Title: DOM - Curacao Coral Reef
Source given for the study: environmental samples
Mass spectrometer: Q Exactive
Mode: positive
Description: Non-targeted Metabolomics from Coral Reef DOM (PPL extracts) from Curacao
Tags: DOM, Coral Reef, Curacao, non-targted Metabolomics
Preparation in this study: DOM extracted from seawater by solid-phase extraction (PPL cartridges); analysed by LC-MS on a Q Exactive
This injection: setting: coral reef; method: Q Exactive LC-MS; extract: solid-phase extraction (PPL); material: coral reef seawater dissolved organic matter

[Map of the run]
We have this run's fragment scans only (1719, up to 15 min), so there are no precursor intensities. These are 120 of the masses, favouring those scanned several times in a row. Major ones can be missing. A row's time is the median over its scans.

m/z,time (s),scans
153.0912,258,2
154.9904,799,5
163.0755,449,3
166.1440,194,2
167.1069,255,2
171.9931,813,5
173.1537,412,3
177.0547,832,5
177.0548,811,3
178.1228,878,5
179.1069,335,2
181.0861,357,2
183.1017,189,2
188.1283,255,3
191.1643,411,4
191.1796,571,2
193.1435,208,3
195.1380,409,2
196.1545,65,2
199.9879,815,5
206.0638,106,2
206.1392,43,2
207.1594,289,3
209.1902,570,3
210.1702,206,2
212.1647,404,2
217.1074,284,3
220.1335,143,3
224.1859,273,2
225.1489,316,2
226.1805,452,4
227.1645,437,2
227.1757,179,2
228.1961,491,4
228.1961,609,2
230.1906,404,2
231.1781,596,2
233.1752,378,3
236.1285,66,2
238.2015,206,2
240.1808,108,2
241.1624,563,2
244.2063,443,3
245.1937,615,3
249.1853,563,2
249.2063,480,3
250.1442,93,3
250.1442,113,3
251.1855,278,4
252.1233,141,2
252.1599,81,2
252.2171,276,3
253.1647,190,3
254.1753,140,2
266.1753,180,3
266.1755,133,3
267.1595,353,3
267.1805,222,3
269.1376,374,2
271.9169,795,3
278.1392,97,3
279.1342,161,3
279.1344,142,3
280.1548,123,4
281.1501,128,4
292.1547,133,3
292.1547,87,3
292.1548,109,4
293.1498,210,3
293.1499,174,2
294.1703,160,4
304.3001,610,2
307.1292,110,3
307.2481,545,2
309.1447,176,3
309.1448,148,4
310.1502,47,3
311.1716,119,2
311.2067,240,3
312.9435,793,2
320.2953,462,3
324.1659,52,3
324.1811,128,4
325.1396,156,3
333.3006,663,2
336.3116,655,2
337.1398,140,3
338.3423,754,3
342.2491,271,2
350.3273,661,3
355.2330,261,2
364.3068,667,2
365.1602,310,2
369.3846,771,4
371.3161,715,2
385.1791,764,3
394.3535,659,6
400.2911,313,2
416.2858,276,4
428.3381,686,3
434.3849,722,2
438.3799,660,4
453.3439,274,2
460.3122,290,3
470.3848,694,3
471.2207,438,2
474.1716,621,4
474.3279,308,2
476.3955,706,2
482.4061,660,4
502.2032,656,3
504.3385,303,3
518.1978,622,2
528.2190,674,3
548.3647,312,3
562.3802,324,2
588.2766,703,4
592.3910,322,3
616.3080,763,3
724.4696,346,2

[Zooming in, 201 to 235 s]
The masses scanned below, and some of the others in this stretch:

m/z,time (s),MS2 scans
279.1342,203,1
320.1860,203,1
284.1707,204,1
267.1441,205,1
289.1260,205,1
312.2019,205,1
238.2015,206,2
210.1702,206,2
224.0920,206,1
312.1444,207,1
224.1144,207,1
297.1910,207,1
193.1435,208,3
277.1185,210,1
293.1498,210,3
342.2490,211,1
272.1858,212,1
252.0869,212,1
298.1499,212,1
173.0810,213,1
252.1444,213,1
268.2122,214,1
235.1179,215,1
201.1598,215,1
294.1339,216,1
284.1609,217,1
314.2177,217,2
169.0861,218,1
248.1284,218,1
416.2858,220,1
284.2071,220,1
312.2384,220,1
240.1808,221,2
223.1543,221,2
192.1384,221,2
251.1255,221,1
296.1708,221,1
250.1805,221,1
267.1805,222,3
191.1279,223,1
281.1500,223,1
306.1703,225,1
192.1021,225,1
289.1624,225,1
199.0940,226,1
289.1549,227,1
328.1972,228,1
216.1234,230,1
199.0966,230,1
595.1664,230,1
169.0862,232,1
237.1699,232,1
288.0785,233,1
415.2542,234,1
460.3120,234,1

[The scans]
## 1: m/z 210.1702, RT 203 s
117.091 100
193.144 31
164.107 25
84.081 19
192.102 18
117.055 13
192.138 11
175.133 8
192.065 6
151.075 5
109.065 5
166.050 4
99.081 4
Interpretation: Ion C9H24NO4+, likely [M+NH4]+ of C9H20O4; structure open.
Annotated peaks:
- 99.081 C6H11O+
- 109.065 C7H9O+
- 117.091 C6H13O2+
- 175.133 C9H19O3+ (loss of H2O + NH3)
- 193.144 C9H21O4+ (loss of NH3)

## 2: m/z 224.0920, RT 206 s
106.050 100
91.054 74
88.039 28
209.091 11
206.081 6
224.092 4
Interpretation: Ion C11H14NO4+, likely [M+H]+ of C11H13NO4; structure open. Class: Carboxylic acids and derivatives.
Annotated peaks:
- 88.039 C3H6NO2+
- 91.054 C7H7+
- 106.050 C3H8NO3+
- 206.081 C11H12NO3+ (loss of H2O)
- 224.092 C11H14NO4+ precursor
Chance of each structure for C11H13NO4 [M+H]+:
- phenylacetylserine, O=C(Cc1ccccc1)NC(CO)C(=O)O (22%)
- none of these (78%)

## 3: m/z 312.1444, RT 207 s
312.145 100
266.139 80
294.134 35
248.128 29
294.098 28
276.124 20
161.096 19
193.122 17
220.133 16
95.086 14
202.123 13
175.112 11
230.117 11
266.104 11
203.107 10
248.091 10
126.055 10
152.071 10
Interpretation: Formula C15H21NO6, ion [M+H]+. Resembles 3-Pyrrolidineacetic acid, 2-carboxy-4-[(1Z,3E,5R)-5-carboxy-1-methyl-1,3-hexadien-1-yl]-, (2S,3S,4S)- (CC(=CC=CC(C)C(=O)O)C1CNC(C(=O)O)C1CC(=O)O) but not peak for peak; possibly an isomer.
Annotated peaks:
- 95.086 C7H11+
- 126.055 C6H8NO2+
- 152.071 C8H10NO2+
- 161.096 C11H13O+
- 175.112 C12H15O+
- 193.122 C12H17O2+
- 202.123 C13H16NO+
- 203.107 C13H15O2+
- 220.133 C13H18NO2+ (loss of C2H4O4)
- 230.117 C14H16NO2+
- 248.128 C14H18NO3+ (loss of CH2O2 + H2O)
- 266.139 C14H20NO4+ (loss of CH2O2)
- 276.124 C15H18NO4+ (loss of 2 H2O)
- 294.134 C15H20NO5+ (loss of H2O)
- 312.145 C15H22NO6+ precursor

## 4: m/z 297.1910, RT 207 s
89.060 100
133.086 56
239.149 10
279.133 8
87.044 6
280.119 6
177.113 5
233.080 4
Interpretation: Ion C13H29O7+, likely [M+H]+ of C13H28O7; structure open.
Annotated peaks:
- 87.044 C4H7O2+
- 89.060 C4H9O2+
- 133.086 C6H13O3+
- 177.113 C8H17O4+
- 239.149 C10H23O6+ (loss of C3H6O)

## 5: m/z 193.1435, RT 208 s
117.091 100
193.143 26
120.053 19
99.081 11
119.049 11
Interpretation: Appears at about the same time as scan 1, and together they fit one molecule, C9H20O4, as [M+NH4]+ there and [M+H]+ here. So this ion is probably C9H21O4+.
Annotated peaks:
- 99.081 C6H11O+
- 117.091 C6H13O2+ (loss of C3H8O2)
- 193.143 C9H21O4+ precursor
Chance of each structure for C9H20O4 [M+H]+:
- 3-[3-(3-hydroxypropoxy)propoxy]propan-1-ol, OCCCOCCCOCCCO (6%)
- 1-[2-(2-hydroxypropoxy)propoxy]propan-2-ol, CC(O)COCC(C)OCC(C)O (6%)
- 2-[2-(2-hydroxypropoxy)propoxy]propan-1-ol, CC(O)COC(C)COC(C)CO (4%)
- 2-[1-(2-hydroxypropoxy)propan-2-yloxy]propan-1-ol, CC(O)COCC(C)OC(C)CO (4%)
- none of these (80%)

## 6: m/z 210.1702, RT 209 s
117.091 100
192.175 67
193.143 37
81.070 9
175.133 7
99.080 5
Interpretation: Ion C9H24NO4+, likely [M+NH4]+ of C9H20O4; structure open.
Annotated peaks:
- 81.070 C6H9+
- 99.080 C6H11O+
- 117.091 C6H13O2+
- 175.133 C9H19O3+ (loss of H2O + NH3)
- 193.143 C9H21O4+ (loss of NH3)
Chance of each structure for C9H20O4 [M+NH4]+:
- 1-[2-(2-hydroxypropoxy)propoxy]propan-2-ol, CC(O)COCC(C)OCC(C)O (12%)
- 3-[3-(3-hydroxypropoxy)propoxy]propan-1-ol, OCCCOCCCOCCCO (8%)
- none of these (80%)

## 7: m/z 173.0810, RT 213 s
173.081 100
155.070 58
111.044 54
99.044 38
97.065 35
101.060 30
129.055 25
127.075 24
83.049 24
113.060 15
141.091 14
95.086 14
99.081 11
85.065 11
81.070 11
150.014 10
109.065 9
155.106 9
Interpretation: Ion formula C8H13O4+; adduct and structure open. May be an in-source fragment.
Annotated peaks:
- 81.070 C6H9+ (loss of C2H4O4)
- 83.049 C5H7O+ (loss of C3H6O3)
- 85.065 C5H9O+ (loss of C3H4O3)
- 95.086 C7H11+ (loss of CH2O4)
- 97.065 C6H9O+ (loss of C2H4O3)
- 99.044 C5H7O2+ (loss of C3H6O2)
- 99.081 C6H11O+ (loss of C2H2O3)
- 101.060 C5H9O2+ (loss of C3H4O2)
- 109.065 C7H9O+ (loss of CH2O2 + H2O)
- 111.044 C6H7O2+ (loss of C2H6O2)
- 113.060 C6H9O2+ (loss of C2H4O2)
- 127.075 C7H11O2+ (loss of CH2O2)
- 129.055 C6H9O3+ (loss of C2H4O)
- 155.070 C8H11O3+ (loss of H2O)
- 173.081 C8H13O4+ precursor

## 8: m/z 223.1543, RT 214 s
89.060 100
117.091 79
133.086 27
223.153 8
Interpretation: Ion formula C10H23O5+; adduct and structure open.
Annotated peaks:
- 89.060 C4H9O2+
- 117.091 C6H13O2+
- 133.086 C6H13O3+ (loss of C4H10O2)
- 223.153 C10H23O5+ precursor

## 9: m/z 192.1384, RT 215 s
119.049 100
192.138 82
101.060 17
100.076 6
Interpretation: Ion formula C12H18NO+; adduct and structure open.
Annotated peaks:
- 100.076 C5H10NO+ (loss of C7H8)
- 119.049 C8H7O+ (loss of C4H11N)
- 192.138 C12H18NO+ precursor

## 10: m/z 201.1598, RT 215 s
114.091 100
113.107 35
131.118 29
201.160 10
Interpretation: Ion C10H21N2O2+, likely [M+H]+ of C10H20N2O2; structure open.
Annotated peaks:
- 113.107 C6H13N2+ (loss of C4H8O2)
- 114.091 C6H12NO+ (loss of C4H9NO)
- 131.118 C6H15N2O+ (loss of C4H6O)
- 201.160 C10H21N2O2+ precursor

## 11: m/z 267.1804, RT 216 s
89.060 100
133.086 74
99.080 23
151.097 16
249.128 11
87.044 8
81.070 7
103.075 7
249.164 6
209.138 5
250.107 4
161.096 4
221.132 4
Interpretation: Ion C12H27O6+, likely [M+H]+ of C12H26O6; structure open.
Annotated peaks:
- 81.070 C6H9+
- 87.044 C4H7O2+
- 89.060 C4H9O2+
- 99.080 C6H11O+
- 103.075 C5H11O2+
- 133.086 C6H13O3+
- 151.097 C6H15O4+
- 209.138 C9H21O5+ (loss of C3H6O)

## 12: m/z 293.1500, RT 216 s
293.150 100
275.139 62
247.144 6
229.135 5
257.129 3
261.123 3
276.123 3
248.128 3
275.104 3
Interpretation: Ion formula C15H21N2O4+; adduct and structure open.
Annotated peaks:
- 247.144 C14H19N2O2+ (loss of CH2O2)
- 248.128 C14H18NO3+ (loss of CH3NO)
- 257.129 C15H17N2O2+ (loss of 2 H2O)
- 261.123 C14H17N2O3+ (loss of CH4O)
- 275.139 C15H19N2O3+ (loss of H2O)
- 276.123 C15H18NO4+ (loss of NH3)
- 293.150 C15H21N2O4+ precursor

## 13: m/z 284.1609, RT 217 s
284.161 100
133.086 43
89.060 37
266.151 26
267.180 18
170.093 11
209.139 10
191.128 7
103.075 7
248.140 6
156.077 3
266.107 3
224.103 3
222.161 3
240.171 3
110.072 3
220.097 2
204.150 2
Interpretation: Ion formula C13H22N3O4+; adduct and structure open.
Annotated peaks:
- 89.060 C4H9O2+
- 103.075 C5H11O2+
- 110.072 C5H8N3+
- 133.086 C6H13O3+
- 156.077 C6H10N3O2+
- 170.093 C7H12N3O2+
- 191.128 C9H19O4+ (loss of C4H3N3)
- 204.150 C12H18N3+ (loss of CH4O4)
- 220.097 C12H14NO3+
- 222.161 C12H20N3O+ (loss of CH2O3)
- 224.103 C10H14N3O3+ (loss of C3H8O)
- 240.171 C12H22N3O2+ (loss of CO2)
- 248.140 C13H18N3O2+ (loss of 2 H2O)
- 266.151 C13H20N3O3+ (loss of H2O)
- 284.161 C13H22N3O4+ precursor

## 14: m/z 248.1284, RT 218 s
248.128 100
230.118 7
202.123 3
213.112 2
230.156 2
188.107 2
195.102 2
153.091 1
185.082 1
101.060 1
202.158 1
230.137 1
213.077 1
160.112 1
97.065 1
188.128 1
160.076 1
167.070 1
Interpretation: Ion formula C14H18NO3+; adduct and structure open.
Annotated peaks:
- 97.065 C6H9O+
- 101.060 C5H9O2+
- 153.091 C9H13O2+ (loss of C5H5NO)
- 160.076 C10H10NO+ (loss of C4H8O2)
- 160.112 C11H14N+ (loss of C3H4O3)
- 167.070 C9H11O3+ (loss of C5H7N)
- 188.107 C12H14NO+ (loss of C2H4O2)
- 195.102 C11H15O3+ (loss of C3H3N)
- 202.123 C13H16NO+ (loss of CH2O2)
- 230.118 C14H16NO2+ (loss of H2O)
- 248.128 C14H18NO3+ precursor

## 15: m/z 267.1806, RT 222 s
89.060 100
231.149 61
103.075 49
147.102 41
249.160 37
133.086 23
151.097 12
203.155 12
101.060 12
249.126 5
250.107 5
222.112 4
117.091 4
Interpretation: Ion C12H27O6+, likely [M+H]+ of C12H26O6; structure open.
Annotated peaks:
- 89.060 C4H9O2+
- 101.060 C5H9O2+
- 103.075 C5H11O2+
- 117.091 C6H13O2+
- 133.086 C6H13O3+
- 147.102 C7H15O3+
- 151.097 C6H15O4+

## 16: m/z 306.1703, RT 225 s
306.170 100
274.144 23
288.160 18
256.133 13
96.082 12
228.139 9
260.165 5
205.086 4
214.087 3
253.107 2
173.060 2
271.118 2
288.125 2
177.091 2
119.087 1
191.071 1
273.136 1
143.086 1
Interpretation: Ion C17H24NO4+, likely [M+H]+ of C17H23NO4; structure open.
Annotated peaks:
- 143.086 C11H11+
- 173.060 C11H9O2+
- 177.091 C11H13O2+
- 191.071 C11H11O3+
- 205.086 C12H13O3+
- 228.139 C15H18NO+ (loss of C2H6O3)
- 256.133 C16H18NO2+
- 260.165 C16H22NO2+ (loss of CH2O2)
- 274.144 C16H20NO3+ (loss of CH4O)
- 288.160 C17H22NO3+ (loss of H2O)
- 306.170 C17H24NO4+ precursor

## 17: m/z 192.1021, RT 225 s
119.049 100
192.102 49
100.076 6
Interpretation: Ion formula C11H14NO2+; adduct and structure open.
Annotated peaks:
- 100.076 C5H10NO+ (loss of C6H4O)
- 119.049 C8H7O+ (loss of C3H7NO)
- 192.102 C11H14NO2+ precursor

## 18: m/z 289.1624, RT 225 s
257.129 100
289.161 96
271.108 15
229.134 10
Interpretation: Appears at about the same time as scan 11, and together they fit one molecule, C12H26O6, as [M+H]+ there and [M+Na]+ here. So this ion is probably C12H26NaO6+.

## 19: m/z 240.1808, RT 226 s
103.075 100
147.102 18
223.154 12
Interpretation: Tetraglyme, COCCOCCOCCOCCOC; C10H22O5, [M+NH4]+. No standard was run. Class: Organooxygen compounds.
Annotated peaks:
- 103.075 C5H11O2+ from *CCOCCOC
- 147.102 C7H15O3+ from *CCOCCOCCOC
- 223.154 C10H23O5+ (loss of NH3)
Chance of each structure for C10H22O5 [M+NH4]+:
- Tetraglyme, COCCOCCOCCOCCOC (97%)
- none of these (3%)

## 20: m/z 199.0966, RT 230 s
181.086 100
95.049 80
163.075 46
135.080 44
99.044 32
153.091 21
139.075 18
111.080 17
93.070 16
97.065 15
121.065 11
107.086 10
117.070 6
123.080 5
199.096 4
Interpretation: Ion formula C10H15O4+; adduct and structure open.
Annotated peaks:
- 93.070 C7H9+
- 95.049 C6H7O+
- 97.065 C6H9O+
- 99.044 C5H7O2+
- 107.086 C8H11+ (loss of C2H4O4)
- 111.080 C7H11O+ (loss of C3H4O3)
- 117.070 C9H9+
- 121.065 C8H9O+ (loss of C2H6O3)
- 123.080 C8H11O+ (loss of C2H4O3)
- 135.080 C9H11O+ (loss of CH2O2 + H2O)
- 139.075 C8H11O2+ (loss of C2H4O2)
- 153.091 C9H13O2+ (loss of CH2O2)
- 163.075 C10H11O2+ (loss of 2 H2O)
- 181.086 C10H13O3+ (loss of H2O)
- 199.096 C10H15O4+ precursor

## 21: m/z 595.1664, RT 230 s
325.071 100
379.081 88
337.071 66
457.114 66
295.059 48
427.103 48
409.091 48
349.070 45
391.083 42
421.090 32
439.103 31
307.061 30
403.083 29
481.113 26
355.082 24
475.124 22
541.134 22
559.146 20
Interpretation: Putatively Vicenin 2 (C27H30O15, [M+H]+): O=c1cc(-c2ccc(O)cc2)oc2c(C3OC(CO)C(O)C(O)C3O)c(O)c(C3OC(CO)C(O)C(O)C3O)c(O)c12 The spectrum does not separate it from 5,7-dihydroxy-3-(4-hydroxyphenyl)-6,8-bis[3,4,5-trihydroxy-6-(hydroxymethyl)oxan-2-yl]chromen-4-one (O=c1c(-c2ccc(O)cc2)coc2c(C3OC(CO)C(O)C(O)C3O)c(O)c(C3OC(CO)C(O)C(O)C3O)c(O)c12).
Annotated peaks:
- 307.061 C18H11O5+
- 325.071 C18H13O6+
- 337.071 C19H13O6+
- 355.082 C19H15O7+
- 427.103 C22H19O9+
- 457.114 C23H21O10+
- 481.113 C25H21O10+
- 541.134 C27H25O12+ (loss of 3 H2O)
- 559.146 C27H27O13+ (loss of 2 H2O)

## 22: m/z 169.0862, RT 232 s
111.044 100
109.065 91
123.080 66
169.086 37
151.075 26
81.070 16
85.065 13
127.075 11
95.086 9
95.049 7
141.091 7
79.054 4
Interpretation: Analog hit: 3-hydroxy-4,6-nonadienoic acid | CCC=CC=CC(O)CC(=O)O | [M+H-H2O]+ | delta +15.9949 | +O. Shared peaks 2, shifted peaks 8. Ion formula C9H13O3+. The formula is firmer than the structure.
Annotated peaks:
- 79.054 C6H7+ (loss of C3H6O3)
- 81.070 C6H9+ (loss of C3H4O3)
- 95.049 C6H7O+ (loss of C3H6O2)
- 109.065 C7H9O+ (loss of C2H4O2)
- 111.044 C6H7O2+ (loss of C3H6O)
- 123.080 C8H11O+ (loss of CH2O2)
- 127.075 C7H11O2+ (loss of C2H2O)
- 151.075 C9H11O2+ (loss of H2O)
- 169.086 C9H13O3+ precursor

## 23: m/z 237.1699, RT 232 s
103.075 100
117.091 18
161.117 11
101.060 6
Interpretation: Ion C11H25O5+, likely [M+H]+ of C11H24O5; structure open.
Annotated peaks:
- 101.060 C5H9O2+
- 103.075 C5H11O2+
- 117.091 C6H13O2+
- 161.117 C8H17O3+ (loss of C3H8O2)

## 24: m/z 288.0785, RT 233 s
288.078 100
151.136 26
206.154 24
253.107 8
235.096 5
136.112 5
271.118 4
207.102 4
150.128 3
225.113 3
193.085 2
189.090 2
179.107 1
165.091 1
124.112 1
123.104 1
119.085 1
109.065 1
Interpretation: No confident match or formula.

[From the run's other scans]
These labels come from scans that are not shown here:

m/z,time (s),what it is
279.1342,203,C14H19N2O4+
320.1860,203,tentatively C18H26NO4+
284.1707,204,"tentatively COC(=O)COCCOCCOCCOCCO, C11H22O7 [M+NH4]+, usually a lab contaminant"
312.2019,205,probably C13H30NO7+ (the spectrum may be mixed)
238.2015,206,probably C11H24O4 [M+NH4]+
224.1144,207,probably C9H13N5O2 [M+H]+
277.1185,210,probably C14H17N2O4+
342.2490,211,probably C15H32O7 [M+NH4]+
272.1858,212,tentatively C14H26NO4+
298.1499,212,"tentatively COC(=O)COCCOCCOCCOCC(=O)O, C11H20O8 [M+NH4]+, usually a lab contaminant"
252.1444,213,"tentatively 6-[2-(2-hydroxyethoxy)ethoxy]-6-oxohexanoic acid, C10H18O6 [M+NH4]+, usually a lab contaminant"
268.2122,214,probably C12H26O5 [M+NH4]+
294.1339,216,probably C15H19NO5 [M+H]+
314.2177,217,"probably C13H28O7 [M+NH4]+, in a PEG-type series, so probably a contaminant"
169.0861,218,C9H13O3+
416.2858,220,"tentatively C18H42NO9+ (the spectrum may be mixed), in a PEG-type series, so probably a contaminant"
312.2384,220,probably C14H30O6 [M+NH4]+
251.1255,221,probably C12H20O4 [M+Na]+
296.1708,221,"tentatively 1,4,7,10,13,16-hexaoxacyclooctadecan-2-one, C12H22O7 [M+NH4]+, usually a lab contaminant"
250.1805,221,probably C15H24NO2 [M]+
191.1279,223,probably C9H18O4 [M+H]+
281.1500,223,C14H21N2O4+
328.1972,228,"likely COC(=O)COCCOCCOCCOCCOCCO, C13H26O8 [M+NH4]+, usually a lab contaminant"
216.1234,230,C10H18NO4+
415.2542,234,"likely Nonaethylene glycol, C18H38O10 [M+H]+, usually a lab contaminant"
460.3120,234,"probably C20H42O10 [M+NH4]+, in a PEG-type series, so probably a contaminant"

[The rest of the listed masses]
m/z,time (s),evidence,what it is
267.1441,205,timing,"probably [M+H]+ of the molecule that gives 284.1707 (tentatively COC(=O)COCCOCCOCCOCCO), usually a lab contaminant"
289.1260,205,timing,"probably [M+Na]+ of the molecule that gives 284.1707 (tentatively COC(=O)COCCOCCOCCOCCO), usually a lab contaminant"
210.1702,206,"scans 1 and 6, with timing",probably [M+NH4]+ of the molecule that gives 193.1435 (C9H20O4)
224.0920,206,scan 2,probably C11H13NO4 [M+H]+
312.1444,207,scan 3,"tentatively 3-Pyrrolidineacetic acid, 2-carboxy-4-[(1Z,3E,5R)-5-carboxy-1-methyl-1,3-hexadien-1-yl]-, (2S,3S,4S)- or an isomer, C15H21NO6 [M+H]+"
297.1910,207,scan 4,probably C13H28O7 [M+H]+
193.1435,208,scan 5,probably C9H20O4 [M+H]+
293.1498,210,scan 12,C15H21N2O4+
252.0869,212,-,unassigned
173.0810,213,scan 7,C8H13O4+
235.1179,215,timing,"probably [M+H]+ of the molecule that gives 252.1444 (C10H18O6), usually a lab contaminant"
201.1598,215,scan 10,probably C10H20N2O2 [M+H]+
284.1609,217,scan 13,C13H22N3O4+
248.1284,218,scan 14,C14H18NO3+
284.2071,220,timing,"probably [M+NH4]+ of the molecule that gives 267.1805 (C12H26O6), in a PEG-type series, so probably a contaminant"
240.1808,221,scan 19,"Tetraglyme, C10H22O5 [M+NH4]+, usually a lab contaminant"
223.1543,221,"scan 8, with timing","probably [M+H]+ of the molecule that gives 240.1808 (Tetraglyme), usually a lab contaminant"
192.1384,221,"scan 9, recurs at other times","C12H18NO+ (perhaps background, or a peak's tail)"
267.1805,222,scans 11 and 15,"probably C12H26O6 [M+H]+, in a PEG-type series, so probably a contaminant"
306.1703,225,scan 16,probably C17H23NO4 [M+H]+
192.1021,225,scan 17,C11H14NO2+
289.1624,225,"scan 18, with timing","probably [M+Na]+ of the molecule that gives 267.1805 (C12H26O6), in a PEG-type series, so probably a contaminant"
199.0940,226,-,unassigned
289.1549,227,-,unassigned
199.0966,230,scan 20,C10H15O4+
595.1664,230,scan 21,"putatively Vicenin 2 or an isomer, C27H30O15 [M+H]+"
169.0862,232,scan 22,C9H13O3+
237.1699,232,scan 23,probably C11H24O5 [M+H]+
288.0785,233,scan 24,unassigned

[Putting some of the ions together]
- At 204 s, 3 masses probably come from one molecule, tentatively COC(=O)COCCOCCOCCOCCO (C11H22O7), usually a lab contaminant: 284.1707 [M+NH4]+, 267.1441 [M+H]+ and 289.1260 [M+Na]+.
- At 208 s, 2 masses probably come from one molecule, C9H20O4: 193.1435 [M+H]+ and 210.1702 [M+NH4]+.
- At 213 s, 2 masses probably come from one molecule, tentatively 6-[2-(2-hydroxyethoxy)ethoxy]-6-oxohexanoic acid (C10H18O6), usually a lab contaminant: 252.1444 [M+NH4]+ and 235.1179 [M+H]+.
- At 221 s, 2 masses probably come from one molecule, Tetraglyme (C10H22O5), usually a lab contaminant: 240.1808 [M+NH4]+ and 223.1543 [M+H]+.
- At 222 s, 3 masses probably come from one molecule, C12H26O6, in a PEG-type series, so probably a contaminant: 267.1805 [M+H]+, 289.1624 [M+Na]+ and 284.2071 [M+NH4]+.